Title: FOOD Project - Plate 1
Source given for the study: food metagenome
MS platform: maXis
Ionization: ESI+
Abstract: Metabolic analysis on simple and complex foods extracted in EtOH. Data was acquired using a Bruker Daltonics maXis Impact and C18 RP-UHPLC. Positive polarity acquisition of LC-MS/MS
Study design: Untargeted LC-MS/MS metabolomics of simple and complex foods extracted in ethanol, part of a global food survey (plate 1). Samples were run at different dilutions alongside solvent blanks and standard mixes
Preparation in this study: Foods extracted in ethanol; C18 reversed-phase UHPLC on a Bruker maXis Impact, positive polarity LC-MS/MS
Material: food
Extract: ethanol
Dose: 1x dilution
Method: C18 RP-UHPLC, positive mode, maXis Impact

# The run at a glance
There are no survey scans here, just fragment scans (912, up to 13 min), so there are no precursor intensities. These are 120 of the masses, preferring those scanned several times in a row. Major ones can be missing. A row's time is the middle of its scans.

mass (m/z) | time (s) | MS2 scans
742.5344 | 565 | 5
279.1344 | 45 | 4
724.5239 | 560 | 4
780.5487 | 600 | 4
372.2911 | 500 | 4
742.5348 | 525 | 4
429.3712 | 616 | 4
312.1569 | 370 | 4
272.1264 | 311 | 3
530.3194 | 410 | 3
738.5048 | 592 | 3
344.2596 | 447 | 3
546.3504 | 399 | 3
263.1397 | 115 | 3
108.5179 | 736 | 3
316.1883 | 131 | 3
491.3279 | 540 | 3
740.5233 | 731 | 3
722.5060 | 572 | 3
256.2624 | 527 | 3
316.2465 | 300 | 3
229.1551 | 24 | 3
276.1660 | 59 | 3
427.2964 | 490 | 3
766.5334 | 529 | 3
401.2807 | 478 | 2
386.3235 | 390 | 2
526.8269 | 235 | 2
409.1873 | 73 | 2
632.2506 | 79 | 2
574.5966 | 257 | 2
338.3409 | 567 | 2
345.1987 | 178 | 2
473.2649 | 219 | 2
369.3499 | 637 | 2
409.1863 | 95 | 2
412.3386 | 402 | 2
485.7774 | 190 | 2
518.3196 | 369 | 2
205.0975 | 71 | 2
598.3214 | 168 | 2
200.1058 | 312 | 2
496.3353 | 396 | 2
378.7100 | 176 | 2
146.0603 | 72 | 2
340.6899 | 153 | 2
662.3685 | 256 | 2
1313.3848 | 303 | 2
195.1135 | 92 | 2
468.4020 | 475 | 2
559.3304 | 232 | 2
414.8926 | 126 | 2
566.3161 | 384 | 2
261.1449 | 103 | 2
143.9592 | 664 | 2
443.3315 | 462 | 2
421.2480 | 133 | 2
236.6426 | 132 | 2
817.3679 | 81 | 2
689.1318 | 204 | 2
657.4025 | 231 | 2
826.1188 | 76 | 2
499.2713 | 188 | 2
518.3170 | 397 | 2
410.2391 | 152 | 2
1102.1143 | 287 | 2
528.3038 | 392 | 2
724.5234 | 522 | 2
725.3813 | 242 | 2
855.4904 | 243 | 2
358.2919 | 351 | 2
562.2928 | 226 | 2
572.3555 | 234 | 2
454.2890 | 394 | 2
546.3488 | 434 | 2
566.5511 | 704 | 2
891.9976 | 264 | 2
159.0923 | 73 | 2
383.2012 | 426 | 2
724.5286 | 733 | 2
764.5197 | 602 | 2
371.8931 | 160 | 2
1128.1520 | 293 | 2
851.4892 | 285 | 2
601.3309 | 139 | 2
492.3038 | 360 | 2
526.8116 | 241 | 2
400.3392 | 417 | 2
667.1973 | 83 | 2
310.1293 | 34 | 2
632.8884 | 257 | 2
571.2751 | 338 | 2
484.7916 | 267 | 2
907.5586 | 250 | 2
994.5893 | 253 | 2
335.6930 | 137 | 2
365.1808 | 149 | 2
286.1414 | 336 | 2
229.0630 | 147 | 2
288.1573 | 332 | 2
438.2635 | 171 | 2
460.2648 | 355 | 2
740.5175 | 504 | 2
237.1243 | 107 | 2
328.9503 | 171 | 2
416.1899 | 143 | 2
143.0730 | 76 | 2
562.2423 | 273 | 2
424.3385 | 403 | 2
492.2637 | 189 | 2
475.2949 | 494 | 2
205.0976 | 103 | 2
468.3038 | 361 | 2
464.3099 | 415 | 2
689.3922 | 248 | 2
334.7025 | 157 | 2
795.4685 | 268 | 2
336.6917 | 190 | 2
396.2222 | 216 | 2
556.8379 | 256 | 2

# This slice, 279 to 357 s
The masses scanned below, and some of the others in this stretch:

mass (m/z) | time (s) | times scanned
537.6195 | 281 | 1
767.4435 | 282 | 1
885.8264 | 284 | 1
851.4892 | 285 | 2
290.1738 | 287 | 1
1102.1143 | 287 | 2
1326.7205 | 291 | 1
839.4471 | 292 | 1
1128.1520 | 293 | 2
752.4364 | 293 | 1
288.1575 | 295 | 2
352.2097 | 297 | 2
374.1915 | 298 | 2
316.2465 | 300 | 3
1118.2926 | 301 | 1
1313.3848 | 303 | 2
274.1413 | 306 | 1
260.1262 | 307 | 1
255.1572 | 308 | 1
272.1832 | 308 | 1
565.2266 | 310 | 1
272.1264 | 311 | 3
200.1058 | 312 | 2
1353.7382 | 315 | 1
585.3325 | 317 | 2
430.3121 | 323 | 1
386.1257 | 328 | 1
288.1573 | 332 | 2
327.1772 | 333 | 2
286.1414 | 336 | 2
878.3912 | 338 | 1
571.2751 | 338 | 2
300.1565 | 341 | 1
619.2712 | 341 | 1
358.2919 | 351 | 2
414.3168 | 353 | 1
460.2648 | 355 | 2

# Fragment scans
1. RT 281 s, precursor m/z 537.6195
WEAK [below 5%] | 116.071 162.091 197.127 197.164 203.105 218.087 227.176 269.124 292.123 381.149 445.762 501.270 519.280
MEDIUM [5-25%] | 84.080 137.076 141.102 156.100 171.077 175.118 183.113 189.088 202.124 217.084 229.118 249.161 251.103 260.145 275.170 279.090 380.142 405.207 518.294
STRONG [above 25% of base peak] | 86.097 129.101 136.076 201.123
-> Small ions: 86.097 C5H12N+, 84.080 C5H10N+. Often a marker: 86.097 (leucine or isoleucine immonium); isomers are possible.

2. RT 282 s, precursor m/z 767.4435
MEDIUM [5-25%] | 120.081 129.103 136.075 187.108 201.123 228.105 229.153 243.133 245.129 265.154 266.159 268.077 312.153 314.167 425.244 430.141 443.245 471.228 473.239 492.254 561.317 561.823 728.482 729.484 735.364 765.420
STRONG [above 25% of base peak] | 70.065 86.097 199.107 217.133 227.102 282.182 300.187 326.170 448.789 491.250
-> Small ions: 86.097 C5H12N+, 70.065 C4H8N+. Often a marker: 86.097 (leucine or isoleucine immonium), 70.065 (proline immonium); isomers are possible.

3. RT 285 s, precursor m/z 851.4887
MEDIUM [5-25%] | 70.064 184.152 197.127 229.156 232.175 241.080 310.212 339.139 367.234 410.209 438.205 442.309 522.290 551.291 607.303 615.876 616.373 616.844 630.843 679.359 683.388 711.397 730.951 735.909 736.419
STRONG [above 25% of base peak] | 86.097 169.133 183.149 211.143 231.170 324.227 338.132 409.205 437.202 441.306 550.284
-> Small ions: 86.097 C5H12N+, 70.064 C4H8N+. Often a marker: 86.097 (leucine or isoleucine immonium), 70.064 (proline immonium); isomers are possible.

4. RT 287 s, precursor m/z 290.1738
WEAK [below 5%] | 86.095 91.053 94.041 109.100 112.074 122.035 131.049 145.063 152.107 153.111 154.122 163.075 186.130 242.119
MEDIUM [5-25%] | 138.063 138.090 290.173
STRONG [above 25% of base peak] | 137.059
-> Ion formula C17H24NO3+; adduct and structure open. (p = 0.99). Class: Phenols.
Annotated peaks:
290.173 precursor
163.075 C10H11O2+
154.122 C9H16NO+
138.090 C8H12NO+
137.059 C8H9O2+

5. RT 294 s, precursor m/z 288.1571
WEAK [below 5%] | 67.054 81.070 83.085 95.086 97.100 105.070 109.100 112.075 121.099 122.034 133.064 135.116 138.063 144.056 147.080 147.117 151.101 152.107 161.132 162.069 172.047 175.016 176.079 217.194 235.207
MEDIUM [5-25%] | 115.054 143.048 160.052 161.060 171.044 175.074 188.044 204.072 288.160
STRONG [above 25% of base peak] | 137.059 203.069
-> Ion formula C17H22NO3+; adduct and structure open. (p = 1.00).
Annotated peaks:
288.160 precursor
203.069 C12H11O3+ (C5H11N lost)
175.074 C11H11O2+
171.044 C11H7O2+
161.060 C10H9O2+
143.048 C10H7O+
137.059 C8H9O2+
115.054 C9H7+
95.086 C7H11+

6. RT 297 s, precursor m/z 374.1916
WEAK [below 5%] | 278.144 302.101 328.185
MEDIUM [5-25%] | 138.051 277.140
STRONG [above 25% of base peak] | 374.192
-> Ion C19H29NNaO5+, likely [M+Na]+ of C19H29NO5; structure open. (p = 0.95). Class: Carboxylic acids and derivatives.
Annotated peaks:
374.192 precursor
328.185 C18H27NNaO3+ (CH2O2 lost)
302.101 C14H17NNaO5+ (C5H12 lost)
138.051 C5H9NNaO2+

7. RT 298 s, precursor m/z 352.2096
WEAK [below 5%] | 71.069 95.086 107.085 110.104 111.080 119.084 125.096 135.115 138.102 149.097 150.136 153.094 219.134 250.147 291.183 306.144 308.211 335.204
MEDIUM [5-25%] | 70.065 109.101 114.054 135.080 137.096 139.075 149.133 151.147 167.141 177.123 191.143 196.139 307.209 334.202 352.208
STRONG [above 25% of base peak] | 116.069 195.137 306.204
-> Appears at about the same time as scan 6, and the two masses fit one molecule, C19H29NO5, as [M+Na]+ there and [M+H]+ here. That would make the ion C19H30NO5+.
Annotated peaks:
352.208 precursor
334.202 C19H28NO4+ (H2O lost)
306.204 C18H28NO3+ (CH2O2 lost)
195.137 C12H19O2+
191.143 C13H19O+
167.141 C11H19O+
151.147 C11H19+
149.133 C11H17+
139.075 C8H11O2+
137.096 C9H13O+
135.080 C9H11O+
116.069 C5H10NO2+
114.054 C5H8NO2+
109.101 C8H13+
107.085 C8H11+
70.065 C4H8N+

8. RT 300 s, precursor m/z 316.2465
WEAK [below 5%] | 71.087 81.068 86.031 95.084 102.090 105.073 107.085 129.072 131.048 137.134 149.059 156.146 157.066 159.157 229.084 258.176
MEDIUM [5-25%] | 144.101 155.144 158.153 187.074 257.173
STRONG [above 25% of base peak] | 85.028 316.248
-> acylcarnitine; CAR 10:0; C17H33NO4; [M+H]+.
Annotated peaks:
316.248 precursor
257.173 C14H25O4+ (C3H9N lost)
158.153 C9H20NO+
155.144 C10H19O+
144.101 C7H14NO2+
85.028 C4H5O2+

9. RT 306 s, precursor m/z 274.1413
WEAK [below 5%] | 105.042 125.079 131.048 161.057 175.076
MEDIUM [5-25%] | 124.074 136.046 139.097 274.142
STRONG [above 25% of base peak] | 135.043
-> Likely Piperamide-C5:1, O=C(C=CCCc1ccc2c(c1)OCO2)N1CCCC1 (C16H19NO3, [M+H]+). (p = 0.71).
Chance of each structure for C16H19NO3 [M+H]+:
71% Piperamide-C5:1, O=C(C=CCCc1ccc2c(c1)OCO2)N1CCCC1
29% other
Annotated peaks:
274.142 precursor
135.043 C8H7O2+ methylenedioxybenzyl or methoxybenzoyl
124.074 C7H10NO+ (*C=CC(=O)N1CCCC1)

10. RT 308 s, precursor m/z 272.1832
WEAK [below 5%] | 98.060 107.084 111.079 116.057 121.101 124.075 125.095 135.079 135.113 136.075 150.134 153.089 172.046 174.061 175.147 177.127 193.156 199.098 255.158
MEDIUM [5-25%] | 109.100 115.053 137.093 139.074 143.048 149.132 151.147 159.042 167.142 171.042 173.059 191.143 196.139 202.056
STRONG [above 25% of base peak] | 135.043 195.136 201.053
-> Ion C14H26NO4+, likely [M+NH4]+ of C14H22O4; structure open. (p = 0.78).
Annotated peaks:
195.136 C12H19O2+ (C2H7NO2 lost)
191.143 C13H19O+
167.142 C11H19O+
151.147 C11H19+
149.132 C11H17+
143.048 C10H7O+
139.074 C8H11O2+
135.079 C9H11O+
135.043 C8H7O2+
125.095 C8H13O+
115.053 C9H7+
109.100 C8H13+
107.084 C8H11+

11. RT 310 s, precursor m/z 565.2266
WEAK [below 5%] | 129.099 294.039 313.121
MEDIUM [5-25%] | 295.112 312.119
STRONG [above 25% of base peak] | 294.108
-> Best ion formula, uncertain: C32H34N2NaO6+. (p = 0.88)

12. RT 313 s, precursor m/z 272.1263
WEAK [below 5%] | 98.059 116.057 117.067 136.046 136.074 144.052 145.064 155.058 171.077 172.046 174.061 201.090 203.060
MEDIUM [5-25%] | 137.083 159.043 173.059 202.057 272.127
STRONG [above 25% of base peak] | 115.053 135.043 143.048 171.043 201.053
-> Neutral formula C16H17NO3 ([M+H]+); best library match Piperyline, SMILES O=C(C=CC=Cc1ccc2c(c1)OCO2)N1CCCC1.
Annotated peaks:
272.127 precursor
201.053 C12H9O3+ (*C(=O)C=CC=Cc1ccc2c(c1)OCO2)
173.059 C11H9O2+ (*C=CC=Cc1ccc2c(c1)OCO2)
171.043 C11H7O2+
159.043 C10H7O2+
145.064 C10H9O+
143.048 C10H7O+
136.074 C8H10NO+
135.043 C8H7O2+
115.053 C9H7+
98.059 C5H8NO+ (*C(=O)N1CCCC1)

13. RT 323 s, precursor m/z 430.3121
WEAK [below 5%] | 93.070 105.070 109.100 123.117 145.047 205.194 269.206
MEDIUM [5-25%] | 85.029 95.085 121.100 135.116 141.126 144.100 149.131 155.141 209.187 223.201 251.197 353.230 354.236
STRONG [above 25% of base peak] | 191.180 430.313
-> Ion C23H44NO6+, likely [M+H]+ of C23H43NO6; structure open. (p = 0.71).
Annotated peaks:
430.313 precursor
353.230 C20H33O5+
251.197 C16H27O2+
209.187 C14H25O+
205.194 C15H25+
191.180 C14H23+
155.141 C10H19O+
149.131 C11H17+
145.047 C6H9O4+
144.100 C7H14NO2+
141.126 C9H17O+
135.116 C10H15+
123.117 C9H15+
121.100 C9H13+
109.100 C8H13+
105.070 C8H9+
95.085 C7H11+
93.070 C7H9+
85.029 C4H5O2+

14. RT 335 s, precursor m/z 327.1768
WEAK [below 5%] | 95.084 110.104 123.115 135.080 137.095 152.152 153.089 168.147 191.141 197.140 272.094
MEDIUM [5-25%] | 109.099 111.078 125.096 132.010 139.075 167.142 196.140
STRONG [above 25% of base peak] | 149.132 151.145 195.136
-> Ion C17H27O6+, likely [M+H]+ of C17H26O6; structure open. (p = 0.77).
Annotated peaks:
195.136 C12H19O2+
191.141 C13H19O+
167.142 C11H19O+
153.089 C9H13O2+
151.145 C11H19+
149.132 C11H17+
139.075 C8H11O2+
137.095 C9H13O+
125.096 C8H13O+
123.115 C9H15+
111.078 C7H11O+
109.099 C8H13+
95.084 C7H11+

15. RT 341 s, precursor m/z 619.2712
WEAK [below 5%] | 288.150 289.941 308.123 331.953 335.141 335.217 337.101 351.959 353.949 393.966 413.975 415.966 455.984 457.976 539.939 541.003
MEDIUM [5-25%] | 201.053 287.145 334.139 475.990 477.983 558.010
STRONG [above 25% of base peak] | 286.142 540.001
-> Candidate ion formulas, none certain: C32H43O12+, score 0.13.

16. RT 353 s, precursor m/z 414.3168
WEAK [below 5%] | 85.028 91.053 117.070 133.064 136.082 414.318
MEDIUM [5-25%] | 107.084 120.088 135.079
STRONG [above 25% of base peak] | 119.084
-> Best ion formula, uncertain: C23H44NO5+. (p = 0.88).
Annotated peaks:
414.318 precursor
135.079 C9H11O+
133.064 C9H9O+
119.084 C9H11+
107.084 C8H11+

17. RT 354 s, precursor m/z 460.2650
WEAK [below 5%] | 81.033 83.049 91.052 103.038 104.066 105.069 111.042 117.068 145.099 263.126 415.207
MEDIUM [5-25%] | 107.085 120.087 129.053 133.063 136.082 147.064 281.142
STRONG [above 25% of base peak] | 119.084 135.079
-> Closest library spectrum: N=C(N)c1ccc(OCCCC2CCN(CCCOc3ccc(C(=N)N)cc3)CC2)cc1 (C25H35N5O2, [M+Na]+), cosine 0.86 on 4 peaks; too weak to name it.

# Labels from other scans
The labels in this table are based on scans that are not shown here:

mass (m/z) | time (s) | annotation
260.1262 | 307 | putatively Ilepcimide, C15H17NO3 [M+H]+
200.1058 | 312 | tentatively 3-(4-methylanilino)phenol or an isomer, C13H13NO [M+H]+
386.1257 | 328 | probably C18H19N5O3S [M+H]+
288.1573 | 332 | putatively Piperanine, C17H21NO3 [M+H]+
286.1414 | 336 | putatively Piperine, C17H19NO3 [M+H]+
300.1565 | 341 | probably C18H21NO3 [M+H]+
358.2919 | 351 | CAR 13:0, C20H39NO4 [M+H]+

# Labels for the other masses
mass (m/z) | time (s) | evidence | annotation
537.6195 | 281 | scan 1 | unknown
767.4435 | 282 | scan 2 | unknown
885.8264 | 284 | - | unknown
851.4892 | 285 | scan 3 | unknown
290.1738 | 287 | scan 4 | C17H24NO3+
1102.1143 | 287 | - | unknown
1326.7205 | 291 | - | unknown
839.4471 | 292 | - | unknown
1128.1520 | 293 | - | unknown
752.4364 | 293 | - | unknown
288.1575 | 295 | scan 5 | C17H22NO3+
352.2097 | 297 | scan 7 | probably C19H29NO5 [M+H]+
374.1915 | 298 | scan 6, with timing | probably [M+Na]+ of the molecule that gives 352.2097 (C19H29NO5)
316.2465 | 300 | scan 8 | CAR 10:0, C17H33NO4 [M+H]+
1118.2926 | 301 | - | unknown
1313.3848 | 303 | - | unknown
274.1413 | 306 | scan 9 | likely Piperamide-C5:1, C16H19NO3 [M+H]+
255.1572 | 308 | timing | probably [M+H]+ of the molecule that gives 272.1832 (C14H22O4)
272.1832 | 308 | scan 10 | probably C14H22O4 [M+NH4]+
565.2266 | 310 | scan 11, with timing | probably [2M+Na]+ of the molecule that gives 272.1264 (putatively Piperyline)
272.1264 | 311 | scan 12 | putatively Piperyline, C16H17NO3 [M+H]+
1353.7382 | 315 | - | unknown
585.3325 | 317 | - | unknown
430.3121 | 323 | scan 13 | probably C23H43NO6 [M+H]+
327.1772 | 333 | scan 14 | probably C17H26O6 [M+H]+
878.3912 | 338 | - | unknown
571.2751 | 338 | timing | probably [2M+H]+ of the molecule that gives 286.1414 (putatively Piperine)
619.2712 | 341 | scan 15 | unknown
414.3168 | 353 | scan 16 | tentatively C23H44NO5+
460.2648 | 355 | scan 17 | unknown

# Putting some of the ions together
- At 297 s, 2 masses probably come from one molecule, C19H29NO5: 352.2097 [M+H]+ and 374.1915 [M+Na]+.
- At 308 s, 2 masses probably come from one molecule, C14H22O4: 272.1832 [M+NH4]+ and 255.1572 [M+H]+.
- At 311 s, 2 masses probably come from one molecule, putatively Piperyline (C16H17NO3): 272.1264 [M+H]+ and 565.2266 [2M+Na]+.
- At 336 s, 2 masses probably come from one molecule, putatively Piperine (C17H19NO3): 286.1414 [M+H]+ and 571.2751 [2M+H]+.